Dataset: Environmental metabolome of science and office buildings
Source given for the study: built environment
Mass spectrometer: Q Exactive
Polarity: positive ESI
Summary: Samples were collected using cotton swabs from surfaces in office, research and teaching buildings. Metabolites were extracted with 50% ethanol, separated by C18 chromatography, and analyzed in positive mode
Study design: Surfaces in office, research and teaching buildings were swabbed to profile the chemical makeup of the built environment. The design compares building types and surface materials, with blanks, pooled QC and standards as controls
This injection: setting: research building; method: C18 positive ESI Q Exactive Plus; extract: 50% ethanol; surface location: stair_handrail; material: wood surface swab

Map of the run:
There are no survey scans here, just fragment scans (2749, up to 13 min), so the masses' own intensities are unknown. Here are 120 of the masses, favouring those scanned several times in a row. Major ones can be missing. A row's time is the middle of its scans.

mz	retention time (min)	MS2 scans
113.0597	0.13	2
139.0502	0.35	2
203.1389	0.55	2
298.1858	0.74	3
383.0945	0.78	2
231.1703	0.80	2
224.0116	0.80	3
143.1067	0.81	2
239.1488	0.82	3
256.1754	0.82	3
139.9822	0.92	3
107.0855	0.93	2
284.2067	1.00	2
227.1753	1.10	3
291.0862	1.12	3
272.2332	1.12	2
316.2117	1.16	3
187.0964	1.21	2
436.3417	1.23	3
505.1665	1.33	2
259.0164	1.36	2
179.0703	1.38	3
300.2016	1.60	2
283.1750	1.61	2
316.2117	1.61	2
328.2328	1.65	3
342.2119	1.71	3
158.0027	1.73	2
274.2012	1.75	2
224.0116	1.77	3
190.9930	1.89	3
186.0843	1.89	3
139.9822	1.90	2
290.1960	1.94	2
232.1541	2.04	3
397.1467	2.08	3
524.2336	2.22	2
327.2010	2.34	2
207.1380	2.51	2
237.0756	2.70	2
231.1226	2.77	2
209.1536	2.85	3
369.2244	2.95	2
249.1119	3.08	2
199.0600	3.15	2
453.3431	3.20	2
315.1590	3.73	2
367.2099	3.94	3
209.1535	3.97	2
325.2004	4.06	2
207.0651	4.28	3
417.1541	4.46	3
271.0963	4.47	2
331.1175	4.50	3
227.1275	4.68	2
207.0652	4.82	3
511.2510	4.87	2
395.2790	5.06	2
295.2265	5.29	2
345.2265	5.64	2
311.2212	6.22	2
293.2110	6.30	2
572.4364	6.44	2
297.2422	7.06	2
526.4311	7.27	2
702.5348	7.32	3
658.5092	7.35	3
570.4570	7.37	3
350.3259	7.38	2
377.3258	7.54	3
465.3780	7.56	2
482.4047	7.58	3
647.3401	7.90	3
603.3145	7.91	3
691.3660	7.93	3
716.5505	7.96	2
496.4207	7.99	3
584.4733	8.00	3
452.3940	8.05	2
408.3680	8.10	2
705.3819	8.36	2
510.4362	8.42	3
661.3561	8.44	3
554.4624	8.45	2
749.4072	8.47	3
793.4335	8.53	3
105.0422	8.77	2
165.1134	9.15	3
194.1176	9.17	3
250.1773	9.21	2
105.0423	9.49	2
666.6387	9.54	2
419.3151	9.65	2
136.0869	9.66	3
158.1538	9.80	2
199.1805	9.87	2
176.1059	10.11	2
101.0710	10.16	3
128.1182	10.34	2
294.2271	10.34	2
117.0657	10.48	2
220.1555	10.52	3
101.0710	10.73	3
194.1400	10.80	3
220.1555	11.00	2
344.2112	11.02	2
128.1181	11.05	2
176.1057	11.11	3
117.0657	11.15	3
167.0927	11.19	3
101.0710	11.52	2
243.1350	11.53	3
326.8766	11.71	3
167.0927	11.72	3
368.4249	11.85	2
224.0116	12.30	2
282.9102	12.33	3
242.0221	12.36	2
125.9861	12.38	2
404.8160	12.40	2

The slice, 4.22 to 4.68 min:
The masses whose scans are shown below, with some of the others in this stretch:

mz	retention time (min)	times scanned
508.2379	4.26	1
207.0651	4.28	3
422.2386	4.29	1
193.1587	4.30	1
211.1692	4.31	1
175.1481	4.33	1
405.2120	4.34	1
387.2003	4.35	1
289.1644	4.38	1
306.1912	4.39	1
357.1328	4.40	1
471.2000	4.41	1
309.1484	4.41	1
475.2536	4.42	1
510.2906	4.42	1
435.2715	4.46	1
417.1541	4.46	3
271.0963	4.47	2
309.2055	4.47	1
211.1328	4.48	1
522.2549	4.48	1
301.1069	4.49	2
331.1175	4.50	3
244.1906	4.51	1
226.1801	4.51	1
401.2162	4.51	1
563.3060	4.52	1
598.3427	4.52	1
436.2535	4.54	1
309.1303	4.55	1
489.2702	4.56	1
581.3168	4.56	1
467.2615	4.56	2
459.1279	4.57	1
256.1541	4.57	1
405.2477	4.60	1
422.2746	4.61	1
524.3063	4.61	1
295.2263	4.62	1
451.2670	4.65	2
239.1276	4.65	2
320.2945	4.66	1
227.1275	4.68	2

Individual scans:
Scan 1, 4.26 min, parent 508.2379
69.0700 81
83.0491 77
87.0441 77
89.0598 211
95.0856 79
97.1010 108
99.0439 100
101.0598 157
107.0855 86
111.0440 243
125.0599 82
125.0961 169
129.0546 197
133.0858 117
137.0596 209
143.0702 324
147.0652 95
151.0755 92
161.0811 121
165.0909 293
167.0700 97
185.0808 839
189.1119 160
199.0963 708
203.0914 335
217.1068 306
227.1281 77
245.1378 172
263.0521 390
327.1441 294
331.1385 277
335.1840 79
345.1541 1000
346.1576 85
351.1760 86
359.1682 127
C22H38NO12+; most likely C22H34O12 as [M+NH4]+. No structure assigned. Estimated probability 0.91.
Peak formulas, by exact mass: 69.0700: C5H9+; 83.0491: C5H7O+; 87.0441: C4H7O2+; 89.0598: C4H9O2+; 95.0856: C7H11+; 97.1010: C7H13+; 99.0439: C5H7O2+; 101.0598: C5H9O2+; 107.0855: C8H11+; 111.0440: C6H7O2+; 125.0599: C7H9O2+; 125.0961: C8H13O+; 129.0546: C6H9O3+; 133.0858: C6H13O3+; 137.0596: C8H9O2+; 143.0702: C7H11O3+; 147.0652: C6H11O4+; 151.0755: C9H11O2+; 161.0811: C7H13O4+; 165.0909: C10H13O2+; 167.0700: C9H11O3+; 185.0808: C9H13O4+; 189.1119: C9H17O4+; 199.0963: C10H15O4+; 203.0914: C9H15O5+; 217.1068: C10H17O5+; 227.1281: C12H19O4+; 245.1378: C12H21O5+; 327.1441: C16H23O7+; 331.1385: C15H23O8+; 335.1840: C19H27O5+; 345.1541: C16H25O8+

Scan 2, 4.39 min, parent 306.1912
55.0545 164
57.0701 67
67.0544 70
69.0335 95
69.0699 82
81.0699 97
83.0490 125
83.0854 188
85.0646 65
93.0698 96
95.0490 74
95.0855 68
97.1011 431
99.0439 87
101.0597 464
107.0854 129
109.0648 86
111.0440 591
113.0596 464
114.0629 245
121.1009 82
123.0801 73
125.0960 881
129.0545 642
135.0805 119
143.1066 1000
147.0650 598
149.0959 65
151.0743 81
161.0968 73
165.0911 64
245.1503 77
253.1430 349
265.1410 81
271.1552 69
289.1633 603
[M+NH4]+ of C14H24O6; a weak lead is Mono(2-ethyl-5-carboxypentyl) adipate, CCC(CCCC(=O)O)COC(=O)CCCCC(=O)O or something close to it. Estimated probability 0.51.
Structure candidates for C14H24O6 [M+NH4]+, most likely first: Mono(2-ethyl-5-carboxypentyl) adipate, CCC(CCCC(=O)O)COC(=O)CCCCC(=O)O (0.11); 2-hydroxy-2-(4-hydroxyheptyl)-1,3-dioxonane-4,9-dione, CCCC(O)CCCC1(O)OC(=O)CCCCC(=O)O1 (0.04); other (0.85)
Peak formulas, by exact mass: 55.0545: C4H7+; 57.0701: C4H9+; 67.0544: C5H7+; 69.0335: C4H5O+; 69.0699: C5H9+; 81.0699: C6H9+; 83.0490: C5H7O+; 83.0854: C6H11+; 85.0646: C5H9O+; 93.0698: C7H9+; 95.0490: C6H7O+; 95.0855: C7H11+; 97.1011: C7H13+; 99.0439: C5H7O2+; 101.0597: C5H9O2+; 107.0854: C8H11+; 109.0648: C7H9O+; 111.0440: C6H7O2+; 113.0596: C6H9O2+; 121.1009: C9H13+; 123.0801: C8H11O+; 125.0960: C8H13O+; 129.0545: C6H9O3+; 135.0805: C9H11O+; 143.1066: C8H15O2+; 147.0650: C6H11O4+; 149.0959: C10H13O+; 151.0743: C9H11O2+; 161.0968: C11H13O+; 165.0911: C10H13O2+; 253.1430: C14H21O4+

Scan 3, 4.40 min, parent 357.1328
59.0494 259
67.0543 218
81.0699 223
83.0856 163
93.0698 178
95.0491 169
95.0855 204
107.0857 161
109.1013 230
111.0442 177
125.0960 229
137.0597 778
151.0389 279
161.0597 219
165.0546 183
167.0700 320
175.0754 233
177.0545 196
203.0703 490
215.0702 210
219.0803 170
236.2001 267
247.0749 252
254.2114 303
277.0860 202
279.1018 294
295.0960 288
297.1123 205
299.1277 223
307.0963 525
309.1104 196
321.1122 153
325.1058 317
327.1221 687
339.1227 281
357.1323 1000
Ion formula C20H21O6+; adduct and structure open. Estimated probability 1.00.
Peak formulas, by exact mass: 59.0494: C3H7O+; 67.0543: C5H7+; 81.0699: C6H9+; 83.0856: C6H11+; 93.0698: C7H9+; 95.0491: C6H7O+; 95.0855: C7H11+; 107.0857: C8H11+; 109.1013: C8H13+; 111.0442: C6H7O2+; 125.0960: C8H13O+; 137.0597: C8H9O2+; 151.0389: C8H7O3+; 161.0597: C10H9O2+; 165.0546: C9H9O3+; 167.0700: C9H11O3+; 175.0754: C11H11O2+; 177.0545: C10H9O3+; 203.0703: C12H11O3+; 215.0702: C13H11O3+; 219.0803: C16H11O+; 247.0749: C17H11O2+; 277.0860: C18H13O3+; 279.1018: C18H15O3+; 295.0960: C18H15O4+; 297.1123: C18H17O4+; 299.1277: C18H19O4+; 307.0963: C19H15O4+; 321.1122: C20H17O4+; 325.1058: C19H17O5+; 327.1221: C19H19O5+; 339.1227: C20H19O5+; 357.1323: C20H21O6+ precursor

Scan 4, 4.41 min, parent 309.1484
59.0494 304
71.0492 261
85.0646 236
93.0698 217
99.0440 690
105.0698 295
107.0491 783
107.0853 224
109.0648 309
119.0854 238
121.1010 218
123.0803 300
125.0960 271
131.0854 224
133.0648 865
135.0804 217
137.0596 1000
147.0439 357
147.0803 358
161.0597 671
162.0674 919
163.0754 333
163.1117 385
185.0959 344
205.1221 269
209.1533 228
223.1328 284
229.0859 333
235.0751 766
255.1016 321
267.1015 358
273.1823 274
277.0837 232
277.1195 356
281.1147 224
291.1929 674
Ion formula C20H21O3+; adduct and structure open. Estimated probability 0.97.
Peak formulas, by exact mass: 59.0494: C3H7O+; 71.0492: C4H7O+; 85.0646: C5H9O+; 93.0698: C7H9+; 99.0440: C5H7O2+; 105.0698: C8H9+; 107.0491: C7H7O+; 107.0853: C8H11+; 109.0648: C7H9O+; 119.0854: C9H11+; 121.1010: C9H13+; 123.0803: C8H11O+; 125.0960: C8H13O+; 131.0854: C10H11+; 133.0648: C9H9O+; 135.0804: C9H11O+; 137.0596: C8H9O2+; 147.0439: C9H7O2+; 147.0803: C10H11O+; 161.0597: C10H9O2+; 162.0674: C10H10O2+•; 163.0754: C10H11O2+; 163.1117: C11H15O+; 185.0959: C13H13O+; 205.1221: C13H17O2+; 229.0859: C14H13O3+; 235.0751: C16H11O2+; 255.1016: C16H15O3+; 267.1015: C17H15O3+

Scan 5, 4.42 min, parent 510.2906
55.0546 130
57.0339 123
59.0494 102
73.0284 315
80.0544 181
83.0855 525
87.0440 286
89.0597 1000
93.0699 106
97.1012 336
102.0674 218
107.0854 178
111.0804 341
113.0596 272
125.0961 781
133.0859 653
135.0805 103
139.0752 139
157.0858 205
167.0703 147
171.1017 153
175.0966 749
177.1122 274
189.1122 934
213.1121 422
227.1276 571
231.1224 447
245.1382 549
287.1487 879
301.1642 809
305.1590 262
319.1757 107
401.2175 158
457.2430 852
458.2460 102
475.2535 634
Ion formula probably C23H44NO11+. This ion alone may not settle the call. Estimated probability 0.75.
Peak formulas, by exact mass: 55.0546: C4H7+; 57.0339: C3H5O+; 59.0494: C3H7O+; 73.0284: C3H5O2+; 83.0855: C6H11+; 87.0440: C4H7O2+; 89.0597: C4H9O2+; 93.0699: C7H9+; 97.1012: C7H13+; 107.0854: C8H11+; 111.0804: C7H11O+; 113.0596: C6H9O2+; 125.0961: C8H13O+; 133.0859: C6H13O3+; 135.0805: C9H11O+; 139.0752: C8H11O2+; 157.0858: C8H13O3+; 167.0703: C9H11O3+; 171.1017: C9H15O3+; 175.0966: C8H15O4+; 177.1122: C8H17O4+; 189.1122: C9H17O4+; 213.1121: C11H17O4+; 227.1276: C12H19O4+; 231.1224: C11H19O5+; 245.1382: C12H21O5+; 287.1487: C14H23O6+; 301.1642: C15H25O6+; 305.1590: C14H25O7+; 319.1757: C15H27O7+; 401.2175: C20H33O8+; 457.2430: C23H37O9+; 475.2535: C23H39O10+

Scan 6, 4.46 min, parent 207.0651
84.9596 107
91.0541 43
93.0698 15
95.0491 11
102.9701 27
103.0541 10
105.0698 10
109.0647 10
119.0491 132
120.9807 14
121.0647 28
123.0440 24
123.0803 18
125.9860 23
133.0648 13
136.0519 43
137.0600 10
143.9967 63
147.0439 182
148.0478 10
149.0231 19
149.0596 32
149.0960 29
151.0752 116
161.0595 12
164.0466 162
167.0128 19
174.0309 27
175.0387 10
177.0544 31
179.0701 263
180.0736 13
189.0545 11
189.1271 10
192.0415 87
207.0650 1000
Ion formula C11H11O4+; adduct and structure open. Estimated probability 1.00.
Peak formulas, by exact mass: 91.0541: C7H7+; 93.0698: C7H9+; 95.0491: C6H7O+; 119.0491: C8H7O+; 121.0647: C8H9O+; 123.0440: C7H7O2+; 123.0803: C8H11O+; 133.0648: C9H9O+; 136.0519: C8H8O2+•; 147.0439: C9H7O2+; 149.0231: C8H5O3+; 149.0596: C9H9O2+; 151.0752: C9H11O2+; 161.0595: C10H9O2+; 164.0466: C9H8O3+•; 174.0309: C10H6O3+•; 177.0544: C10H9O3+; 179.0701: C10H11O3+; 189.0545: C11H9O3+; 192.0415: C10H8O4+•; 207.0650: C11H11O4+ precursor

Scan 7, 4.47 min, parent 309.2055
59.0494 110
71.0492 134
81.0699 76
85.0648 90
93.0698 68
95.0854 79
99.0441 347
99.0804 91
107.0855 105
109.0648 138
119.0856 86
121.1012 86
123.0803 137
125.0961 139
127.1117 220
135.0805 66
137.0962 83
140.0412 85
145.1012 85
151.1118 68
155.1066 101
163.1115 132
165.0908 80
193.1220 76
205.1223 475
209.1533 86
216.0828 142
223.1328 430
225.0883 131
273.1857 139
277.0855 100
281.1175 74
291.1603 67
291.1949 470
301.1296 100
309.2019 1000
Ion formula C18H29O4+; adduct and structure open. Estimated probability 0.99.
Peak formulas, by exact mass: 59.0494: C3H7O+; 71.0492: C4H7O+; 81.0699: C6H9+; 85.0648: C5H9O+; 93.0698: C7H9+; 95.0854: C7H11+; 99.0441: C5H7O2+; 99.0804: C6H11O+; 107.0855: C8H11+; 109.0648: C7H9O+; 119.0856: C9H11+; 121.1012: C9H13+; 123.0803: C8H11O+; 125.0961: C8H13O+; 127.1117: C8H15O+; 135.0805: C9H11O+; 137.0962: C9H13O+; 145.1012: C11H13+; 151.1118: C10H15O+; 155.1066: C9H15O2+; 163.1115: C11H15O+; 165.0908: C10H13O2+; 193.1220: C12H17O2+; 205.1223: C13H17O2+; 209.1533: C13H21O2+; 223.1328: C13H19O3+; 273.1857: C18H25O2+; 291.1949: C18H27O3+

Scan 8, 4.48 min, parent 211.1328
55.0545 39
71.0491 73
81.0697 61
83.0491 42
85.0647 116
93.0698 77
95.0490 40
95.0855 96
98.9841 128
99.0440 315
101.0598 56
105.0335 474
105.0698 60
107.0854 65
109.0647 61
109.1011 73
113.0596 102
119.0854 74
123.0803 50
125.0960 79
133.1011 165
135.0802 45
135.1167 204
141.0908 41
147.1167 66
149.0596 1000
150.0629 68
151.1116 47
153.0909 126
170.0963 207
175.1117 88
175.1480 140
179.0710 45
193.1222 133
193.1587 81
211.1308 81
Ion formula C12H19O3+; adduct and structure open. Estimated probability 1.00.
Peak formulas, by exact mass: 71.0491: C4H7O+; 81.0697: C6H9+; 83.0491: C5H7O+; 85.0647: C5H9O+; 93.0698: C7H9+; 95.0490: C6H7O+; 95.0855: C7H11+; 99.0440: C5H7O2+; 101.0598: C5H9O2+; 105.0335: C7H5O+; 105.0698: C8H9+; 107.0854: C8H11+; 109.0647: C7H9O+; 109.1011: C8H13+; 113.0596: C6H9O2+; 119.0854: C9H11+; 123.0803: C8H11O+; 125.0960: C8H13O+; 133.1011: C10H13+; 135.0802: C9H11O+; 135.1167: C10H15+; 141.0908: C8H13O2+; 147.1167: C11H15+; 149.0596: C9H9O2+; 151.1116: C10H15O+; 153.0909: C9H13O2+; 175.1117: C12H15O+; 193.1222: C12H17O2+; 211.1308: C12H19O3+ precursor

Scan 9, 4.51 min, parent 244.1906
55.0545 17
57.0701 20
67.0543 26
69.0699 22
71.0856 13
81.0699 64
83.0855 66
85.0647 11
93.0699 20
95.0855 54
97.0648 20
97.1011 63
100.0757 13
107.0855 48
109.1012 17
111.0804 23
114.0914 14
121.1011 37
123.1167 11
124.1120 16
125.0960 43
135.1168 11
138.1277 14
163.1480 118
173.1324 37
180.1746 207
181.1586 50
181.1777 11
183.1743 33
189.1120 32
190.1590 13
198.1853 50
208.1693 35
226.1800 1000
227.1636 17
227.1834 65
C13H26NO3+; most likely C13H25NO3 as [M+H]+. No structure assigned. Estimated probability 0.98.
Structure candidates for C13H25NO3 [M+H]+, most likely first: 13-amino-13-oxotridecanoic acid, NC(=O)CCCCCCCCCCCC(=O)O (in silico) (0.21); other (0.79)
Peak formulas, by exact mass: 81.0699: C6H9+; 83.0855: C6H11+; 95.0855: C7H11+; 97.1011: C7H13+; 107.0855: C8H11+; 125.0960: C8H13O+; 163.1480: C12H19+; 180.1746: C12H22N+; 181.1586: C12H21O+; 198.1853: C12H24NO+; 226.1800: C13H24NO2+

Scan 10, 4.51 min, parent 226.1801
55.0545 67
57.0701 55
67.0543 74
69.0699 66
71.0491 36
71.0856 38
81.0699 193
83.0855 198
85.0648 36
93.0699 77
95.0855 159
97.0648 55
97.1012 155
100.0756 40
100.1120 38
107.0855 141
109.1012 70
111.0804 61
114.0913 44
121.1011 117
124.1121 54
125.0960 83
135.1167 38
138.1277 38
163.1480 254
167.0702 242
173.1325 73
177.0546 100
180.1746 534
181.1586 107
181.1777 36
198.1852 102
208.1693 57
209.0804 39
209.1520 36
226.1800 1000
Ion formula C13H24NO2+; adduct and structure open. Estimated probability 1.00.
Peak formulas, by exact mass: 55.0545: C4H7+; 57.0701: C4H9+; 67.0543: C5H7+; 69.0699: C5H9+; 71.0491: C4H7O+; 71.0856: C5H11+; 81.0699: C6H9+; 83.0855: C6H11+; 85.0648: C5H9O+; 93.0699: C7H9+; 95.0855: C7H11+; 97.0648: C6H9O+; 97.1012: C7H13+; 100.0756: C5H10NO+; 100.1120: C6H14N+; 107.0855: C8H11+; 109.1012: C8H13+; 111.0804: C7H11O+; 114.0913: C6H12NO+; 121.1011: C9H13+; 124.1121: C8H14N+; 125.0960: C8H13O+; 135.1167: C10H15+; 138.1277: C9H16N+; 163.1480: C12H19+; 173.1325: C13H17+; 180.1746: C12H22N+; 181.1586: C12H21O+; 198.1852: C12H24NO+; 208.1693: C13H22NO+; 226.1800: C13H24NO2+ precursor

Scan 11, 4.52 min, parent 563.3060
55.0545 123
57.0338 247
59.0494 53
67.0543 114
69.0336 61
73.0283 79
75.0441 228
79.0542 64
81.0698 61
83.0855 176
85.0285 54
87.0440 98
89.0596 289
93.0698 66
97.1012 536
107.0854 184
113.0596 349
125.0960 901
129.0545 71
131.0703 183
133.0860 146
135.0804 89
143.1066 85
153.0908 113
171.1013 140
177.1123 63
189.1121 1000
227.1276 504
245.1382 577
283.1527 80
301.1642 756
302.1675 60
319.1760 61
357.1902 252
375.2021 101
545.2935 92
Ion formula C27H47O12+; adduct and structure open. Estimated probability 0.95.
Peak formulas, by exact mass: 55.0545: C4H7+; 57.0338: C3H5O+; 59.0494: C3H7O+; 67.0543: C5H7+; 69.0336: C4H5O+; 73.0283: C3H5O2+; 75.0441: C3H7O2+; 79.0542: C6H7+; 81.0698: C6H9+; 83.0855: C6H11+; 85.0285: C4H5O2+; 87.0440: C4H7O2+; 89.0596: C4H9O2+; 93.0698: C7H9+; 97.1012: C7H13+; 107.0854: C8H11+; 113.0596: C6H9O2+; 125.0960: C8H13O+; 129.0545: C6H9O3+; 131.0703: C6H11O3+; 133.0860: C6H13O3+; 135.0804: C9H11O+; 143.1066: C8H15O2+; 153.0908: C9H13O2+; 171.1013: C9H15O3+; 177.1123: C8H17O4+; 189.1121: C9H17O4+; 227.1276: C12H19O4+; 245.1382: C12H21O5+; 301.1642: C15H25O6+; 319.1760: C15H27O7+; 357.1902: C18H29O7+; 375.2021: C18H31O8+; 545.2935: C27H45O11+

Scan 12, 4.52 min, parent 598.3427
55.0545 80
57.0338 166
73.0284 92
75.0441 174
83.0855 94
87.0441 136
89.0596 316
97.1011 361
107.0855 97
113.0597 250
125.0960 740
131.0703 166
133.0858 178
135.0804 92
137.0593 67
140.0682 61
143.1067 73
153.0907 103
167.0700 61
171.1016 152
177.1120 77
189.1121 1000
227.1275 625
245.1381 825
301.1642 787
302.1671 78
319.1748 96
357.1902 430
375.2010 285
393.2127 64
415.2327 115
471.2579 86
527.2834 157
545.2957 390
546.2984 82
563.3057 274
Ion formula probably C27H52NO13+. Estimated probability 0.83.
Peak formulas, by exact mass: 55.0545: C4H7+; 57.0338: C3H5O+; 73.0284: C3H5O2+; 75.0441: C3H7O2+; 83.0855: C6H11+; 87.0441: C4H7O2+; 89.0596: C4H9O2+; 97.1011: C7H13+; 107.0855: C8H11+; 113.0597: C6H9O2+; 125.0960: C8H13O+; 131.0703: C6H11O3+; 133.0858: C6H13O3+; 135.0804: C9H11O+; 137.0593: C8H9O2+; 143.1067: C8H15O2+; 153.0907: C9H13O2+; 167.0700: C9H11O3+; 171.1016: C9H15O3+; 177.1120: C8H17O4+; 189.1121: C9H17O4+; 227.1275: C12H19O4+; 245.1381: C12H21O5+; 301.1642: C15H25O6+; 319.1748: C15H27O7+; 375.2010: C18H31O8+; 393.2127: C18H33O9+; 471.2579: C24H39O9+; 527.2834: C27H43O10+; 545.2957: C27H45O11+; 563.3057: C27H47O12+

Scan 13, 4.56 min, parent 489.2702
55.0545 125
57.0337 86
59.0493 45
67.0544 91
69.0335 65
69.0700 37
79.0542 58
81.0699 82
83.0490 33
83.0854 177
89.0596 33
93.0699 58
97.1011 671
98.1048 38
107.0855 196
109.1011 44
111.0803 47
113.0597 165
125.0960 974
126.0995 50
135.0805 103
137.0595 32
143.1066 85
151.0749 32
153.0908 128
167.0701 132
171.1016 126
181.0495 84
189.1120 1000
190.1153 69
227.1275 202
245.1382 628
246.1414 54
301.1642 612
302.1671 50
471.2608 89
Ion formula probably C24H41O10+. This ion alone may not settle the call. Estimated probability 0.66.
Peak formulas, by exact mass: 55.0545: C4H7+; 57.0337: C3H5O+; 59.0493: C3H7O+; 67.0544: C5H7+; 69.0335: C4H5O+; 79.0542: C6H7+; 81.0699: C6H9+; 83.0854: C6H11+; 93.0699: C7H9+; 97.1011: C7H13+; 107.0855: C8H11+; 109.1011: C8H13+; 111.0803: C7H11O+; 113.0597: C6H9O2+; 125.0960: C8H13O+; 135.0805: C9H11O+; 143.1066: C8H15O2+; 153.0908: C9H13O2+; 167.0701: C9H11O3+; 171.1016: C9H15O3+; 181.0495: C9H9O4+; 189.1120: C9H17O4+; 227.1275: C12H19O4+; 245.1382: C12H21O5+; 301.1642: C15H25O6+

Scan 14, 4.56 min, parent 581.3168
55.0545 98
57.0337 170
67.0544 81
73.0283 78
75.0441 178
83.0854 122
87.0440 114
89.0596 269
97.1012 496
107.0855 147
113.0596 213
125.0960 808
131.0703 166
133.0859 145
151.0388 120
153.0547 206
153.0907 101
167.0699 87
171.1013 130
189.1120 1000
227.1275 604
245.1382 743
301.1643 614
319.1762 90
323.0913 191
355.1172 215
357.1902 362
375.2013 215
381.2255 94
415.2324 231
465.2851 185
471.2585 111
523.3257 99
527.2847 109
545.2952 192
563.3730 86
[M+H]+ of C27H48O13; a weak lead is O=C(CCCCCCCC(=O)OCC(O)COC(=O)CCCCCCCC(=O)OCC(O)CO)OCC(O)CO or something close to it. Estimated probability 0.51.
Structure candidates for C27H48O13 [M+H]+, most likely first: O=C(CCCCCCCC(=O)OCC(O)COC(=O)CCCCCCCC(=O)OCC(O)CO)OCC(O)CO (0.14); O=C(O)CCCCCCCC(=O)OCC(O)COCC(O)COCC(O)COC(=O)CCCCCCCC(=O)O (in silico) (0.05); other (0.81)
Peak formulas, by exact mass: 55.0545: C4H7+; 57.0337: C3H5O+; 67.0544: C5H7+; 73.0283: C3H5O2+; 75.0441: C3H7O2+; 83.0854: C6H11+; 87.0440: C4H7O2+; 89.0596: C4H9O2+; 97.1012: C7H13+; 107.0855: C8H11+; 113.0596: C6H9O2+; 125.0960: C8H13O+; 131.0703: C6H11O3+; 133.0859: C6H13O3+; 151.0388: C8H7O3+; 153.0547: C8H9O3+; 153.0907: C9H13O2+; 167.0699: C9H11O3+; 171.1013: C9H15O3+; 189.1120: C9H17O4+; 227.1275: C12H19O4+; 245.1382: C12H21O5+; 301.1643: C15H25O6+; 357.1902: C18H29O7+; 375.2013: C18H31O8+; 415.2324: C21H35O8+; 465.2851: C26H41O7+; 471.2585: C24H39O9+; 527.2847: C27H43O10+; 545.2952: C27H45O11+

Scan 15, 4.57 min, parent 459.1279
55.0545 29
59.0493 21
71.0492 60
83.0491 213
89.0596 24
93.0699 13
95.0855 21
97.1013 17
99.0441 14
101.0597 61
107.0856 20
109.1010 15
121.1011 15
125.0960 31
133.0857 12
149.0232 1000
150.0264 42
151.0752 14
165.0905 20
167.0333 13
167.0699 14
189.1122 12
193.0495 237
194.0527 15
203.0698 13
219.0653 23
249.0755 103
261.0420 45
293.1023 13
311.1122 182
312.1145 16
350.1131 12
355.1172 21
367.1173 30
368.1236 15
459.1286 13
Ion formula probably C23H23O10+. A better scan would help confirm this. Estimated probability 0.78.
Peak formulas, by exact mass: 71.0492: C4H7O+; 83.0491: C5H7O+; 101.0597: C5H9O2+; 149.0232: C8H5O3+; 193.0495: C10H9O4+; 249.0755: C13H13O5+; 311.1122: C15H19O7+; 459.1286: C23H23O10+ precursor

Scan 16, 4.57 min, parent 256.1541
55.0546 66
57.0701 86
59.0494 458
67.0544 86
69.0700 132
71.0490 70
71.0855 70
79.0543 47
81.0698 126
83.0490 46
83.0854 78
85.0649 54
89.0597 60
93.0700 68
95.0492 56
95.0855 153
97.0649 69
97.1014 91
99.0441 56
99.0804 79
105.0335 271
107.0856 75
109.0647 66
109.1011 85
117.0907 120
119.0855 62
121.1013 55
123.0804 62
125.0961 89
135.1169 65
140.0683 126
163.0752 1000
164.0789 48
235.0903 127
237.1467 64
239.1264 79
C13H22NO4+; most likely C13H18O4 as [M+NH4]+. No structure assigned. Estimated probability 1.00.
Peak formulas, by exact mass: 55.0546: C4H7+; 57.0701: C4H9+; 59.0494: C3H7O+; 67.0544: C5H7+; 69.0700: C5H9+; 71.0490: C4H7O+; 71.0855: C5H11+; 79.0543: C6H7+; 81.0698: C6H9+; 83.0490: C5H7O+; 83.0854: C6H11+; 85.0649: C5H9O+; 89.0597: C4H9O2+; 93.0700: C7H9+; 95.0492: C6H7O+; 95.0855: C7H11+; 97.0649: C6H9O+; 97.1014: C7H13+; 99.0441: C5H7O2+; 99.0804: C6H11O+; 105.0335: C7H5O+; 107.0856: C8H11+; 109.0647: C7H9O+; 109.1011: C8H13+; 117.0907: C6H13O2+; 119.0855: C9H11+; 121.1013: C9H13+; 123.0804: C8H11O+; 125.0961: C8H13O+; 135.1169: C10H15+; 163.0752: C10H11O2+

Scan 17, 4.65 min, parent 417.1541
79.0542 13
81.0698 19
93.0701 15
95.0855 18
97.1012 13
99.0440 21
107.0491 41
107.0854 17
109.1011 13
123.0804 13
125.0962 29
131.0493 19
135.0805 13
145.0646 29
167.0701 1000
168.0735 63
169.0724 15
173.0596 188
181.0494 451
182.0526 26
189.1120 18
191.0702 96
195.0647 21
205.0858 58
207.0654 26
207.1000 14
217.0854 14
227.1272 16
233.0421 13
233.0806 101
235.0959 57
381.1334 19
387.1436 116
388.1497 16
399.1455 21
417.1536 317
Ion formula C22H25O8+; adduct and structure open. Estimated probability 1.00. Class: Furanoid lignans.
Peak formulas, by exact mass: 107.0491: C7H7O+; 167.0701: C9H11O3+; 173.0596: C11H9O2+; 181.0494: C9H9O4+; 191.0702: C11H11O3+; 205.0858: C12H13O3+; 233.0806: C13H13O4+; 235.0959: C13H15O4+; 387.1436: C21H23O7+; 417.1536: C22H25O8+ precursor

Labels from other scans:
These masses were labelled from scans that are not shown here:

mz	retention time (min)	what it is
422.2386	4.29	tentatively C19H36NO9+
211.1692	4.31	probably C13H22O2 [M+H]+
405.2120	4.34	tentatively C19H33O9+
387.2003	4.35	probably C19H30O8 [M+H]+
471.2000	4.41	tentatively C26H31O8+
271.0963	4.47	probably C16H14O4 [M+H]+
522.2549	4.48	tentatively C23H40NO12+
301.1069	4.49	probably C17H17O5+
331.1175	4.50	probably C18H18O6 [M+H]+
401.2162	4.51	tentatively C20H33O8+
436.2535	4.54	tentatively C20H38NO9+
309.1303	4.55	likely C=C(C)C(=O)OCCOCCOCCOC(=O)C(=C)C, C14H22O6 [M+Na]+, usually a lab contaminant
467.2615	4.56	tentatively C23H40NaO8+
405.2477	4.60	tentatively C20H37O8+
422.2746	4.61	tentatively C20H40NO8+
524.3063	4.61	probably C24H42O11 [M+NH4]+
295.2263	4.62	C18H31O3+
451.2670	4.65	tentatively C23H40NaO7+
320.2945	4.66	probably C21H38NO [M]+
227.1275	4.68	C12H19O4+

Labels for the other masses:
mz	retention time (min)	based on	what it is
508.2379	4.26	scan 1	probably C22H34O12 [M+NH4]+
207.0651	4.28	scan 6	C11H11O4+
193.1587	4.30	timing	probably [M+H-H2O]+ of the molecule that gives 211.1692 (C13H22O2)
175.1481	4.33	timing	probably [M+H-2H2O]+ of the molecule that gives 211.1692 (C13H22O2)
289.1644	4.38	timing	probably [M+H]+ of the molecule that gives 306.1912 (tentatively Mono(2-ethyl-5-carboxypentyl) adipate or an isomer), usually a lab contaminant
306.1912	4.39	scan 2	tentatively Mono(2-ethyl-5-carboxypentyl) adipate or an isomer, C14H24O6 [M+NH4]+, usually a lab contaminant
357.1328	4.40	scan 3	C20H21O6+
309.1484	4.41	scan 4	C20H21O3+
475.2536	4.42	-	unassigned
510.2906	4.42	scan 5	tentatively C23H44NO11+
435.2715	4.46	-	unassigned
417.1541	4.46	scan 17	C22H25O8+
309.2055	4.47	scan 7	C18H29O4+
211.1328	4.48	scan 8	C12H19O3+
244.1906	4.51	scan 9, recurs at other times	probably C13H25NO3 [M+H]+ (perhaps background, or a peak's tail)
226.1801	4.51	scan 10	C13H24NO2+
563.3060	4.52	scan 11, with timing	probably [M+H-H2O]+ of the molecule that gives 581.3168 (C27H48O13), usually a lab contaminant
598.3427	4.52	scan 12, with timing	probably [M+NH4]+ of the molecule that gives 581.3168 (C27H48O13), usually a lab contaminant
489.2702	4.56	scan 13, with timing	probably [M+H-H2O]+ of the molecule that gives 524.3063 (C24H42O11)
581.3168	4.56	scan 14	tentatively O=C(CCCCCCCC(=O)OCC(O)COC(=O)CCCCCCCC(=O)OCC(O)CO)OCC(O)CO or an isomer, C27H48O13 [M+H]+, usually a lab contaminant
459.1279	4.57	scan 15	tentatively C23H23O10+
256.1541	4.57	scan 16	probably C13H18O4 [M+NH4]+
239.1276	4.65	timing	probably [M+H]+ of the molecule that gives 256.1541 (C13H18O4)

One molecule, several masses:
- At 4.31 min, 3 masses probably come from one molecule, C13H22O2: 211.1692 [M+H]+, 193.1587 [M+H-H2O]+ and 175.1481 [M+H-2H2O]+.
- At 4.39 min, 2 masses probably come from one molecule, tentatively Mono(2-ethyl-5-carboxypentyl) adipate or an isomer (C14H24O6), usually a lab contaminant: 306.1912 [M+NH4]+ and 289.1644 [M+H]+.
- At 4.56 min, 3 masses probably come from one molecule, tentatively O=C(CCCCCCCC(=O)OCC(O)COC(=O)CCCCCCCC(=O)OCC(O)CO)OCC(O)CO or an isomer (C27H48O13), usually a lab contaminant: 581.3168 [M+H]+, 598.3427 [M+NH4]+ and 563.3060 [M+H-H2O]+.
- At 4.57 min, 2 masses probably come from one molecule, C13H18O4: 256.1541 [M+NH4]+ and 239.1276 [M+H]+.
- At 4.61 min, 2 masses probably come from one molecule, C24H42O11: 524.3063 [M+NH4]+ and 489.2702 [M+H-H2O]+.